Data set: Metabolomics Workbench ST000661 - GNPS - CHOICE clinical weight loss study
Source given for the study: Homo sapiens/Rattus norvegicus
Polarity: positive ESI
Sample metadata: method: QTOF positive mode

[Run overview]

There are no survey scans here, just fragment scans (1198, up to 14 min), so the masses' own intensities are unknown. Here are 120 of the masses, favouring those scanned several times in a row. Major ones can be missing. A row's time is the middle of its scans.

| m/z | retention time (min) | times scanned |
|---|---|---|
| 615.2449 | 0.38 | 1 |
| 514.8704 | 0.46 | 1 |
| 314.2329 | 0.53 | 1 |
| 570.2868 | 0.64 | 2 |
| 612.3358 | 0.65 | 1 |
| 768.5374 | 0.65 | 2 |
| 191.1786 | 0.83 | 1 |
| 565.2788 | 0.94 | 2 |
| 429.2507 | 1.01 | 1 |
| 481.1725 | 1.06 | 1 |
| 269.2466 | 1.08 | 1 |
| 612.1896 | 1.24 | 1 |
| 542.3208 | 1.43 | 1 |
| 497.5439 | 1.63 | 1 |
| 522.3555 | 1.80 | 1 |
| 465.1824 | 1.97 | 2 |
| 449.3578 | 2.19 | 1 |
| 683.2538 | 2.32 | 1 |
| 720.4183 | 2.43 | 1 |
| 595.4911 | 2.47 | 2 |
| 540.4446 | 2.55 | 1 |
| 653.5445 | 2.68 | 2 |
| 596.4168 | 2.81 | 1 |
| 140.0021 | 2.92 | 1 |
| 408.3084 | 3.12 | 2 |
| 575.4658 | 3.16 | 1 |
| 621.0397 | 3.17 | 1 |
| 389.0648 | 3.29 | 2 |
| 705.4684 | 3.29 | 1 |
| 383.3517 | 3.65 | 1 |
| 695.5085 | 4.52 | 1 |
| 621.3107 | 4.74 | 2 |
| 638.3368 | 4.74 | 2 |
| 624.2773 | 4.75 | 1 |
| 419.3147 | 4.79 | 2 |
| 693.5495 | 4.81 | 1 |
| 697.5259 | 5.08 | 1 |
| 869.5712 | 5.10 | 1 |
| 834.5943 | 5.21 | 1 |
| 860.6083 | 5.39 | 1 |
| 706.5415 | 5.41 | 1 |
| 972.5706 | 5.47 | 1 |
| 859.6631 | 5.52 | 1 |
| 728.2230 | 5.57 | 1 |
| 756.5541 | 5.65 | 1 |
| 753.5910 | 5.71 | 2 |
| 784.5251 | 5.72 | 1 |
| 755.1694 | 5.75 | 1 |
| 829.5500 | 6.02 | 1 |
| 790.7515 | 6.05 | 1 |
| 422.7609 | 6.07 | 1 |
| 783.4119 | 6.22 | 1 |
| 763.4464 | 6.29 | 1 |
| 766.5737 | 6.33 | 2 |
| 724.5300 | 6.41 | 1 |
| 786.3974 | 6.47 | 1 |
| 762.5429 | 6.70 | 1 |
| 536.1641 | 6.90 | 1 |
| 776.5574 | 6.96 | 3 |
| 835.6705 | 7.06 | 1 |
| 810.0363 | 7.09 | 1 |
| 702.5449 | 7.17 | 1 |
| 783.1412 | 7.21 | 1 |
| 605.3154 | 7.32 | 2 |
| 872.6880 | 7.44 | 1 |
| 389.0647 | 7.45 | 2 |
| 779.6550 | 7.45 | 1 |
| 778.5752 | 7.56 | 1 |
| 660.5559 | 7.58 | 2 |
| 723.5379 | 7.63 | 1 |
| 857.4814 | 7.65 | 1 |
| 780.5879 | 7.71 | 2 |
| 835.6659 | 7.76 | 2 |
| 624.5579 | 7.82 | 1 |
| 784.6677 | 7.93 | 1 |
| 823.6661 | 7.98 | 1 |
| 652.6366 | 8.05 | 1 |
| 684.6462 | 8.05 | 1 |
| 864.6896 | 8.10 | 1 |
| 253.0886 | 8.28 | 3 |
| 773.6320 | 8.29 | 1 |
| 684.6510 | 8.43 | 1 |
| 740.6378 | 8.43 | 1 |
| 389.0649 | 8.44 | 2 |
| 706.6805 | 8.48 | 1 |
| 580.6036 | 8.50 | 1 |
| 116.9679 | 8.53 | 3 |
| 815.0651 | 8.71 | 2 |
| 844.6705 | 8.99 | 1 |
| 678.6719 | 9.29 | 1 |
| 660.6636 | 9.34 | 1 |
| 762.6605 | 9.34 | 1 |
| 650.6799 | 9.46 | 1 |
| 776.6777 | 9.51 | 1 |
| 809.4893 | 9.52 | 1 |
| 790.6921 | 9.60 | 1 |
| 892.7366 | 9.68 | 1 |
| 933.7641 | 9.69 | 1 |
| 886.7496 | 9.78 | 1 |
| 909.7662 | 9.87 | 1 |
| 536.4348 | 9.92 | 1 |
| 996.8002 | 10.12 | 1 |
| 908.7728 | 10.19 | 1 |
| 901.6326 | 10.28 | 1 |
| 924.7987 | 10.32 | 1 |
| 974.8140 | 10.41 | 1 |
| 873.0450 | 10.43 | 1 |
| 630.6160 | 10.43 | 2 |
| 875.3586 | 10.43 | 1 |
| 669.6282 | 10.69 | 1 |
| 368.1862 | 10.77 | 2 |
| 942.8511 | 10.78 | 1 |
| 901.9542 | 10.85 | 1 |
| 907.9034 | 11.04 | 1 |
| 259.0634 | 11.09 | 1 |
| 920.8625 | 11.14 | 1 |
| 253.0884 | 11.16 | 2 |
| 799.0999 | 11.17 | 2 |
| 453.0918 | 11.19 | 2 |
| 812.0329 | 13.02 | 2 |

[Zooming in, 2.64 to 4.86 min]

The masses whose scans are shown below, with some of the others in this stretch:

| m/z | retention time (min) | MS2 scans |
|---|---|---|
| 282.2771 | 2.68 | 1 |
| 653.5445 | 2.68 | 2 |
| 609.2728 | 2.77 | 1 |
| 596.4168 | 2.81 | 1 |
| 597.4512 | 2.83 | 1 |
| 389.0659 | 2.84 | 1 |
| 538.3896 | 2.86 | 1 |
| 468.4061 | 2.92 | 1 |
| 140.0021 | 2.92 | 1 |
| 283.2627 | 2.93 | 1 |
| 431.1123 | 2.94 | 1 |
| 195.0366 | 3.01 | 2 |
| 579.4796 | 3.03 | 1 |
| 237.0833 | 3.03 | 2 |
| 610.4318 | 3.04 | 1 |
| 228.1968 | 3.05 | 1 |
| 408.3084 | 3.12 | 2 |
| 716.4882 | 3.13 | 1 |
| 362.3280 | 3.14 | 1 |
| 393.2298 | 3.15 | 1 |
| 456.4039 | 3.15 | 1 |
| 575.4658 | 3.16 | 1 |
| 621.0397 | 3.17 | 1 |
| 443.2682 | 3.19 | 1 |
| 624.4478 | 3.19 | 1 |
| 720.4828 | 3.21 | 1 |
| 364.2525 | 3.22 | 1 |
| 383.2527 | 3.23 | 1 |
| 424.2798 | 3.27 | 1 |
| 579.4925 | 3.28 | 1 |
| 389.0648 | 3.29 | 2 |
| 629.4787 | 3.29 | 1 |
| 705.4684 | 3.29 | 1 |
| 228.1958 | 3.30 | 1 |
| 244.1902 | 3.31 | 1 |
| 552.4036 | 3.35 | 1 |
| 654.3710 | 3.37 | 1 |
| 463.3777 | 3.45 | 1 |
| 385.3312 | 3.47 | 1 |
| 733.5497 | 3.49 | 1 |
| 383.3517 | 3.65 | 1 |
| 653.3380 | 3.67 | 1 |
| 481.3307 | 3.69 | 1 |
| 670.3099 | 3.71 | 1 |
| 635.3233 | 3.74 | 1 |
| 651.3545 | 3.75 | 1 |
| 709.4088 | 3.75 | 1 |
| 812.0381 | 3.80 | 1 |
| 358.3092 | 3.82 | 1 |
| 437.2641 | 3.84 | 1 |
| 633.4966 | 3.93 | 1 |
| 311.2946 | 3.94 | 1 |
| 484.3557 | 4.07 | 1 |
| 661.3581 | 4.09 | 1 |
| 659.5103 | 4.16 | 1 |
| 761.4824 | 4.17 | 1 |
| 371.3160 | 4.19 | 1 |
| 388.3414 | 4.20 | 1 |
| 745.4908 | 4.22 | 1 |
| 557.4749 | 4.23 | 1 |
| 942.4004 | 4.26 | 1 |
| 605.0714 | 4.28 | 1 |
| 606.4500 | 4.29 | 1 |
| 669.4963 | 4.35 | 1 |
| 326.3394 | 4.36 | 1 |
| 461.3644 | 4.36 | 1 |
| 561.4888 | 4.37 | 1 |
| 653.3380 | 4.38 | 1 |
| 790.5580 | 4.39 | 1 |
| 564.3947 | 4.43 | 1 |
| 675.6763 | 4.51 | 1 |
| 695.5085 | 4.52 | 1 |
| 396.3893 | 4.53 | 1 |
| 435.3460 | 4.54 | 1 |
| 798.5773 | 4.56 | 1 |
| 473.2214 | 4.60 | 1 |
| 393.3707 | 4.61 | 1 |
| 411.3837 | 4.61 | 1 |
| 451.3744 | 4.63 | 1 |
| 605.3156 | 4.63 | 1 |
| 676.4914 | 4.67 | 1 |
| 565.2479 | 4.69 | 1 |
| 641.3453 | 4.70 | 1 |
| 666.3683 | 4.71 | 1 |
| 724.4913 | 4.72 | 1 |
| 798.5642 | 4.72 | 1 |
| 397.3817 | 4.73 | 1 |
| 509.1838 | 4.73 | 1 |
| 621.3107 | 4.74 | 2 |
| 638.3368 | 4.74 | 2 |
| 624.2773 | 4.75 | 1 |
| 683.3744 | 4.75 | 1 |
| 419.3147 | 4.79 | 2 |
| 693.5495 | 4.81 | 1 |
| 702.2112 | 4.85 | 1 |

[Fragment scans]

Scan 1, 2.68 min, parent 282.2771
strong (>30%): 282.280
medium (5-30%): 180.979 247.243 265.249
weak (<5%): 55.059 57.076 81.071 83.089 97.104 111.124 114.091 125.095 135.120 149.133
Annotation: No formula scored well. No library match.

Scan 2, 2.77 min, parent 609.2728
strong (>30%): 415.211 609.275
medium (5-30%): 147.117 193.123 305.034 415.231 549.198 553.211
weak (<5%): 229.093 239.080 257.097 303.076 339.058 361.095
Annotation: Neutral losses: C4H8 to 553.211. Fragments with one fitting formula: 147.117 C11H15+. No formula scored well. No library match.

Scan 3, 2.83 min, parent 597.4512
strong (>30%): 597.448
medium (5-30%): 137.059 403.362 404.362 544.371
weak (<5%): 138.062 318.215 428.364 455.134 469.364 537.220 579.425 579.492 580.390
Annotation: Best ion formula, uncertain: C36H62NaO5+. This ion alone may not settle the call.
Fragment ions: 597.448 = precursor; 469.364 = C29H50NaO3+; 137.059 = C8H9O2+

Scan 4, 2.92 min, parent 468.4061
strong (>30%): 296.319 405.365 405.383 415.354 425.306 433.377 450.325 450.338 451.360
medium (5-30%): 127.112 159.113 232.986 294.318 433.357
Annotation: Best ion formula, uncertain: C28H54NO4+. This scan alone may not settle the call.

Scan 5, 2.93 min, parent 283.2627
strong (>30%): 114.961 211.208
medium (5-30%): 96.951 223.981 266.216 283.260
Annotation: Best ion formula, uncertain: C18H35O2+.

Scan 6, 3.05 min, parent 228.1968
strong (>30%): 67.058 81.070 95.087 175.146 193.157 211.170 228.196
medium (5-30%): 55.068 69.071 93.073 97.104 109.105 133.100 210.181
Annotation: The ion is C13H26NO2+. This scan alone may not settle the call.

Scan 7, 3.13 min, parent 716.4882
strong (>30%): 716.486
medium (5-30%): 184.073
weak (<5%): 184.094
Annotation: Tentatively the lipid PS O-32:3 (C38H70NO9P, [M+H]+).
Fragment ions: 716.486 = precursor; 184.073 = C5H15NO4P+

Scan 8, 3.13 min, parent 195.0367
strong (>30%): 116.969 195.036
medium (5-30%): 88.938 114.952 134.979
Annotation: Likely inorganic or metal-containing ion.

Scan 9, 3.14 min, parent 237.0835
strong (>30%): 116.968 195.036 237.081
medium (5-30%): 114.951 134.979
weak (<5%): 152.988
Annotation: Likely inorganic or metal-containing ion.

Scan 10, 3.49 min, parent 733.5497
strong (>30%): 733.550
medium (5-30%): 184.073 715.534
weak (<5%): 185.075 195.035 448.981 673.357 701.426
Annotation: Best ion formula, uncertain: C39H78N2O8P+.
Fragment ions: 733.550 = precursor; 184.073 = C5H15NO4P+

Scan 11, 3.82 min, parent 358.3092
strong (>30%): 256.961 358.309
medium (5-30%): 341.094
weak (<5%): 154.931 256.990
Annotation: Best ion formula, uncertain: C22H41NNaO+. This ion alone may not settle the call.

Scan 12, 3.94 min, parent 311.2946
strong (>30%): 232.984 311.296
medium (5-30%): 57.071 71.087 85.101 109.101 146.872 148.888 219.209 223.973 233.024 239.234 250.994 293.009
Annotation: Best ion formula, uncertain: C20H39O2+. This scan alone may not settle the call. Some main peaks are unassigned, so the spectrum may be mixed.

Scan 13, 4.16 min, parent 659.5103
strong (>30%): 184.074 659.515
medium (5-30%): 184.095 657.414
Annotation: C36H72N2O6P+; most likely C36H71N2O6P as [M+H]+. No structure assigned. Likely class: Sphingolipids.
Fragment ions: 659.515 = precursor; 184.074 = C5H15NO4P+

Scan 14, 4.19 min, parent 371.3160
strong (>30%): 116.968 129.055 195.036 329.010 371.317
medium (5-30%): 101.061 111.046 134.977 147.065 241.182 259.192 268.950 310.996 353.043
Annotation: The ion is C22H43O4+.

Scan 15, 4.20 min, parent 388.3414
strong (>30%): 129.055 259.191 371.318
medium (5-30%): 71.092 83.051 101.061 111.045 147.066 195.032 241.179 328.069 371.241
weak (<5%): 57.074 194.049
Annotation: Likely Di(2-ethylhexyl) adipate, CCCCC(CC)COC(=O)CCCCC(=O)OCC(CC)CCCC (C22H42O4, [M+NH4]+). Likely class: Fatty Acyls.
Possible structures for C22H42O4 [M+NH4]+ (probability): Di(2-ethylhexyl) adipate, CCCCC(CC)COC(=O)CCCCC(=O)OCC(CC)CCCC (84%); Dioctyl adipate, CCCCCCCCOC(=O)CCCCC(=O)OCCCCCCCC (7%); not listed (9%)
Fragment ions: 371.318 = C22H43O4+; 259.191 = C14H27O4+; 147.066 = C6H11O4+; 129.055 = C6H9O3+; 111.045 = C6H7O2+

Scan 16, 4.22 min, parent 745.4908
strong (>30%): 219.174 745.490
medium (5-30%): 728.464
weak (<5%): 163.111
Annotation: Tentatively CC(C)(C)c1cc(Cn2c(=O)n(Cc3cc(C(C)(C)C)c(O)c(C(C)(C)C)c3)c(=O)n(Cc3cc(C(C)(C)C)c(O)c(C(C)(C)C)c3)c2=O)ccc1O (C44H61N3O6, [M+NH4]+). Likely class: Benzene and substituted derivatives.
Possible structures for C44H61N3O6 [M+NH4]+ (probability): CC(C)(C)c1cc(Cn2c(=O)n(Cc3cc(C(C)(C)C)c(O)c(C(C)(C)C)c3)c(=O)n(Cc3cc(C(C)(C)C)c(O)c(C(C)(C)C)c3)c2=O)ccc1O (67%); not listed (33%)
Fragment ions: 745.490 = precursor; 728.464 = C44H62N3O6+; 219.174 = C15H23O+; 163.111 = C11H15O+

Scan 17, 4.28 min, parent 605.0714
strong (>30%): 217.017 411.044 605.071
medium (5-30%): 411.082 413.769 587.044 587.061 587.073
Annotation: Ranked ion formulas (unconfirmed): C19H20F3N2O17+, score 0.18. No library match.

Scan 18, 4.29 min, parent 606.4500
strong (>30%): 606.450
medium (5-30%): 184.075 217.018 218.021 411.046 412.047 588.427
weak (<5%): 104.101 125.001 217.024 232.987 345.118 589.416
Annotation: The ion is C32H65NO7P+.

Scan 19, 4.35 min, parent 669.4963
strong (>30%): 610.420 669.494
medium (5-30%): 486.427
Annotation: Tentatively the lipid SM 30:1;O2 (C35H71N2O6P, [M+Na]+).
Fragment ions: 669.494 = precursor; 610.420 = C32H62NNaO6P+; 486.427 = C30H57NNaO2+

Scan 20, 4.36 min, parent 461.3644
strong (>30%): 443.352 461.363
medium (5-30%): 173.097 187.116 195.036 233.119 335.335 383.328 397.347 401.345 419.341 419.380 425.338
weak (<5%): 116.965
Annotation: Best ion formula, uncertain: C29H49O4+. This scan alone may not settle the call.

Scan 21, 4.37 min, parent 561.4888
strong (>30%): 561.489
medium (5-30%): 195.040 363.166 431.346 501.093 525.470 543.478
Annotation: The ion is C36H65O4+.
Fragment ions: 561.489 = precursor; 543.478 = C36H63O3+; 525.470 = C36H61O2+

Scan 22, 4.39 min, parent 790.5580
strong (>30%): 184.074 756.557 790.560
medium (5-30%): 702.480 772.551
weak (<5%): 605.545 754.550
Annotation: Best ion formula, uncertain: C42H81NO10P+.
Fragment ions: 790.560 = precursor; 772.551 = C42H79NO9P+; 184.074 = C5H15NO4P+

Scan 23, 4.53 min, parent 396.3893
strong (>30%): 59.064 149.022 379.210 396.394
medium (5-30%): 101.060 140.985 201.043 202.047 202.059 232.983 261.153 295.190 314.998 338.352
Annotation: Fragments with one fitting formula: 101.060 C5H9O2+. No formula scored well. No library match.

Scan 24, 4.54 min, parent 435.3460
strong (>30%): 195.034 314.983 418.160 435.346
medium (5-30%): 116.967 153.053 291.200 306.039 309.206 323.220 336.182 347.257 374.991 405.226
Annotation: Best ion formula, uncertain: C27H47O4+. This scan alone may not settle the call. Some main peaks are unassigned, so the spectrum may be mixed.

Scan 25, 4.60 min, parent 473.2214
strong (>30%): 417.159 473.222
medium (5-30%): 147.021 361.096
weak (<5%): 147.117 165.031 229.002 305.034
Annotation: Neutral losses: C4H8 to 417.159. Ranked ion formulas (unconfirmed): C23H39O6P2+, score 0.40. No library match.

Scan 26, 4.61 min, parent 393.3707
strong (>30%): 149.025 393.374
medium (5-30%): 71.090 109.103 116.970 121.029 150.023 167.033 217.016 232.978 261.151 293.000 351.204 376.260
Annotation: Best ion formula, uncertain: C26H49O2+. This scan alone may not settle the call. Some main peaks are unassigned, so the spectrum may be mixed.

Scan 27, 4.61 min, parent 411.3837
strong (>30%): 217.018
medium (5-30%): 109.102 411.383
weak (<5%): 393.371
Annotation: Best ion formula, uncertain: C26H51O3+. This ion alone may not settle the call. Some main peaks are unassigned, so the spectrum may be mixed.

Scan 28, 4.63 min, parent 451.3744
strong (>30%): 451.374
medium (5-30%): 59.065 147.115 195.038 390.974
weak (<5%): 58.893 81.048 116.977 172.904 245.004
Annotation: Best ion formula, uncertain: C26H52NaO4+. This ion alone may not settle the call.

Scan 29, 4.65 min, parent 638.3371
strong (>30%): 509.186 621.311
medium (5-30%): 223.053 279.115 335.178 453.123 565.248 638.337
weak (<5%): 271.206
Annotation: Best ion formula, uncertain: C33H54NO7P2+.
Possible structures for C33H50O7P2 [M+NH4]+ (probability): CC(C)(C)c1ccc(OP2OCC3(CO2)COP(=O)(Oc2ccc(C(C)(C)C)cc2C(C)(C)C)OC3)c(C(C)(C)C)c1 (39%); not listed (61%)
Fragment ions: 638.337 = precursor; 621.311 = C33H51O7P2+; 565.248 = C29H43O7P2+; 509.186 = C25H35O7P2+; 453.123 = C21H27O7P2+; 335.178 = C19H28O3P+; 279.115 = C15H20O3P+; 271.206 = C19H27O+; 223.053 = C11H12O3P+

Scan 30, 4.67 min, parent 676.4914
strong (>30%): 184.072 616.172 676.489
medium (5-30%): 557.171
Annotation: Best ion formula, uncertain: C36H71NO8P+. This scan alone may not settle the call.

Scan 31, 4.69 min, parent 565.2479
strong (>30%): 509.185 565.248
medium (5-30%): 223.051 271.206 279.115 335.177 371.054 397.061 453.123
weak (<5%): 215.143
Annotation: Best ion formula, uncertain: C29H43O7P2+.
Fragment ions: 565.248 = precursor; 509.185 = C25H35O7P2+; 453.123 = C21H27O7P2+; 397.061 = C17H19O7P2+; 279.115 = C15H20O3P+; 271.206 = C19H27O+; 223.051 = C11H12O3P+; 215.143 = C15H19O+

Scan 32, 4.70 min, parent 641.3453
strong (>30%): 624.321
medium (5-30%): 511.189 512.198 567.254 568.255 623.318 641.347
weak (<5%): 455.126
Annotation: Neutral losses: NH3 to 624.321. No formula scored well. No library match.

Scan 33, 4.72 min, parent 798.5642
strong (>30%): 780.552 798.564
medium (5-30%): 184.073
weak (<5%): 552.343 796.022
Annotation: C44H81NO9P+; most likely C44H80NO9P as [M+H]+. No structure assigned. Likely class: Glycerophospholipids.
Fragment ions: 798.564 = precursor; 780.552 = C44H79NO8P+; 552.343 = C30H51NO6P+; 184.073 = C5H15NO4P+

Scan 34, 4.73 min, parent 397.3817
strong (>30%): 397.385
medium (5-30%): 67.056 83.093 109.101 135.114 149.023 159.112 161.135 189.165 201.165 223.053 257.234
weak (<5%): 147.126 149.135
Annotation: The ion is C29H49+. This scan alone may not settle the call.

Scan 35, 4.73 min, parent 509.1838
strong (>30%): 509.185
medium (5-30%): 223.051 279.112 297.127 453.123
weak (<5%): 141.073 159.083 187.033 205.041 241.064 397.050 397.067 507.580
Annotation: Likely metal adduct ion.

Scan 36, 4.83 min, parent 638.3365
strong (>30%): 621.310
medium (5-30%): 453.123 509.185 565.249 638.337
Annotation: Best ion formula, uncertain: C33H54NO7P2+.
Possible structures for C33H50O7P2 [M+NH4]+ (probability): CC(C)(C)c1ccc(OP2OCC3(CO2)COP(=O)(Oc2ccc(C(C)(C)C)cc2C(C)(C)C)OC3)c(C(C)(C)C)c1 (39%); not listed (61%)
Fragment ions: 638.337 = precursor; 621.310 = C33H51O7P2+; 565.249 = C29H43O7P2+; 509.185 = C25H35O7P2+; 453.123 = C21H27O7P2+

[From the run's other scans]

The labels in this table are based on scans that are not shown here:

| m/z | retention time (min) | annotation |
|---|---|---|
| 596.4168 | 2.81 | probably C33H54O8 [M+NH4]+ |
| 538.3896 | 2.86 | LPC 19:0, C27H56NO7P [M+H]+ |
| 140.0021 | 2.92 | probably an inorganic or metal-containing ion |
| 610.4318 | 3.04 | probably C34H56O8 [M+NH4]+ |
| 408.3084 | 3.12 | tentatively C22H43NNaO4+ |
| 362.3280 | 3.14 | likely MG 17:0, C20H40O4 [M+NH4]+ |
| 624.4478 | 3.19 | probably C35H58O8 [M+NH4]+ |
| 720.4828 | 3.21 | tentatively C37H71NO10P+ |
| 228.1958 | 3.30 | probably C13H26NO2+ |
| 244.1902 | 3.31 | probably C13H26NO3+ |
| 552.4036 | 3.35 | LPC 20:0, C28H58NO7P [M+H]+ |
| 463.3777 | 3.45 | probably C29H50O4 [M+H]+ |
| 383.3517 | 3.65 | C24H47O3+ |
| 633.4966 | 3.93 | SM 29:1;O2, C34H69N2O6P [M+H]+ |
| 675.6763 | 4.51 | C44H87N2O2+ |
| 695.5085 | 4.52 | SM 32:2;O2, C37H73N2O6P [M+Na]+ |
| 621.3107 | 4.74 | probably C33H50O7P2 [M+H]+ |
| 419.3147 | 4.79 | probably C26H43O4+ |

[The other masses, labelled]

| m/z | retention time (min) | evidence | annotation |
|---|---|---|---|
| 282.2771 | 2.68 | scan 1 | no label |
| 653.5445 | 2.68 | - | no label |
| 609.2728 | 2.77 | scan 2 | no label |
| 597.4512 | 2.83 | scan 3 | tentatively C36H62NaO5+ |
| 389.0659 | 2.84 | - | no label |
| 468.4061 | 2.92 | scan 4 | tentatively C28H54NO4+ |
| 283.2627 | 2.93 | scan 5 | tentatively C18H35O2+ |
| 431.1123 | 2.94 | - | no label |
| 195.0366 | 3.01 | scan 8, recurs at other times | probably an inorganic or metal-containing ion (perhaps background, or a peak's tail) |
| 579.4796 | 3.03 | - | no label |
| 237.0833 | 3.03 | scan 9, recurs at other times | probably an inorganic or metal-containing ion (perhaps background, or a peak's tail) |
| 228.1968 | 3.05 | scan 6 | probably C13H26NO2+ |
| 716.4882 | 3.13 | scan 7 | tentatively PS O-32:3, C38H70NO9P [M+H]+ |
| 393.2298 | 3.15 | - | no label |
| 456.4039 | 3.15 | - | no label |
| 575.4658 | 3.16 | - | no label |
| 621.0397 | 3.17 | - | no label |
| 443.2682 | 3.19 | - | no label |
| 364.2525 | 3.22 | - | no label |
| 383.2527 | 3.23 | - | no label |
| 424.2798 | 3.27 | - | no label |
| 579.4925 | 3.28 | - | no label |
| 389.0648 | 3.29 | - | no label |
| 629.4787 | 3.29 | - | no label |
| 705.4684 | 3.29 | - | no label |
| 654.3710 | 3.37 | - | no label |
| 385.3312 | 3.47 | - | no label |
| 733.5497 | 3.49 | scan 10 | tentatively C39H78N2O8P+ |
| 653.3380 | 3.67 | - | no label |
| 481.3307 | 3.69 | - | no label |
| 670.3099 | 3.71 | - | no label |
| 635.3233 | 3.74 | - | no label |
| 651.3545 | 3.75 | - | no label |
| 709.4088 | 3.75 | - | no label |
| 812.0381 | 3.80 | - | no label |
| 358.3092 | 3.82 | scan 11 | tentatively C22H41NNaO+ |
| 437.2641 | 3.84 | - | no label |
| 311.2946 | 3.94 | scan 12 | tentatively C20H39O2+ (the spectrum may be mixed) |
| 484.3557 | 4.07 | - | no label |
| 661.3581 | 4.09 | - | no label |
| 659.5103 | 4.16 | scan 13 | probably C36H71N2O6P [M+H]+ |
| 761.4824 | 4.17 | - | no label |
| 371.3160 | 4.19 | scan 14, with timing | probably [M+H]+ of the molecule that gives 388.3414 (likely Di(2-ethylhexyl) adipate), usually a lab contaminant |
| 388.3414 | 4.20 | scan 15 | likely Di(2-ethylhexyl) adipate, C22H42O4 [M+NH4]+, usually a lab contaminant |
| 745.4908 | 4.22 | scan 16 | tentatively CC(C)(C)c1cc(Cn2c(=O)n(Cc3cc(C(C)(C)C)c(O)c(C(C)(C)C)c3)c(=O)n(Cc3cc(C(C)(C)C)c(O)c(C(C)(C)C)c3)c2=O)ccc1O, C44H61N3O6 [M+NH4]+, usually a lab contaminant |
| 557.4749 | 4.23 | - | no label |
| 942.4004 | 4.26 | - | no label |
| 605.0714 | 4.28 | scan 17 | no label |
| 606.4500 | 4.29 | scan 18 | probably C32H65NO7P+ |
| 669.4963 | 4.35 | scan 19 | tentatively SM 30:1;O2, C35H71N2O6P [M+Na]+ |
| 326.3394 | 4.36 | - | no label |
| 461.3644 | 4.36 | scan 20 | tentatively C29H49O4+ |
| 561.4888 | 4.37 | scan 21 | C36H65O4+ |
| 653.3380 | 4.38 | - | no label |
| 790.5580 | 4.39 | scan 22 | tentatively C42H81NO10P+ |
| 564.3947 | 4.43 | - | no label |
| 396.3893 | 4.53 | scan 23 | no label |
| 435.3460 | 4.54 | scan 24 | tentatively C27H47O4+ (the spectrum may be mixed) |
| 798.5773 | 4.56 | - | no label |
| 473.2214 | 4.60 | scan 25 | no label |
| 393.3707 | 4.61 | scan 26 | tentatively C26H49O2+ (the spectrum may be mixed) |
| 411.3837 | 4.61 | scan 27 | tentatively C26H51O3+ (the spectrum may be mixed) |
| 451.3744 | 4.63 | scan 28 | tentatively C26H52NaO4+ |
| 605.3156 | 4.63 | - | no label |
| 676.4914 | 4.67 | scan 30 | tentatively C36H71NO8P+ |
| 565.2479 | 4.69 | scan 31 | tentatively C29H43O7P2+ |
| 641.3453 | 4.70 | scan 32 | no label |
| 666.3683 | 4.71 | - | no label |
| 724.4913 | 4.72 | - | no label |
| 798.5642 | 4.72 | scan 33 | probably C44H80NO9P [M+H]+ |
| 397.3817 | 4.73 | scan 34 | probably C29H49+ |
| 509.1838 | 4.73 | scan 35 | probably a metal adduct ion |
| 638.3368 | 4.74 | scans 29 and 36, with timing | probably [M+NH4]+ of the molecule that gives 621.3107 (C33H50O7P2) |
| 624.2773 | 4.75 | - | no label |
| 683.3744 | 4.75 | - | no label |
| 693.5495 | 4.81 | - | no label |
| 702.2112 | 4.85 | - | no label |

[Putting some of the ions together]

- At 4.20 min, 2 masses probably come from one molecule, likely Di(2-ethylhexyl) adipate (C22H42O4), usually a lab contaminant: 388.3414 [M+NH4]+ and 371.3160 [M+H]+.
- At 4.74 min, 2 masses probably come from one molecule, C33H50O7P2: 621.3107 [M+H]+ and 638.3368 [M+NH4]+.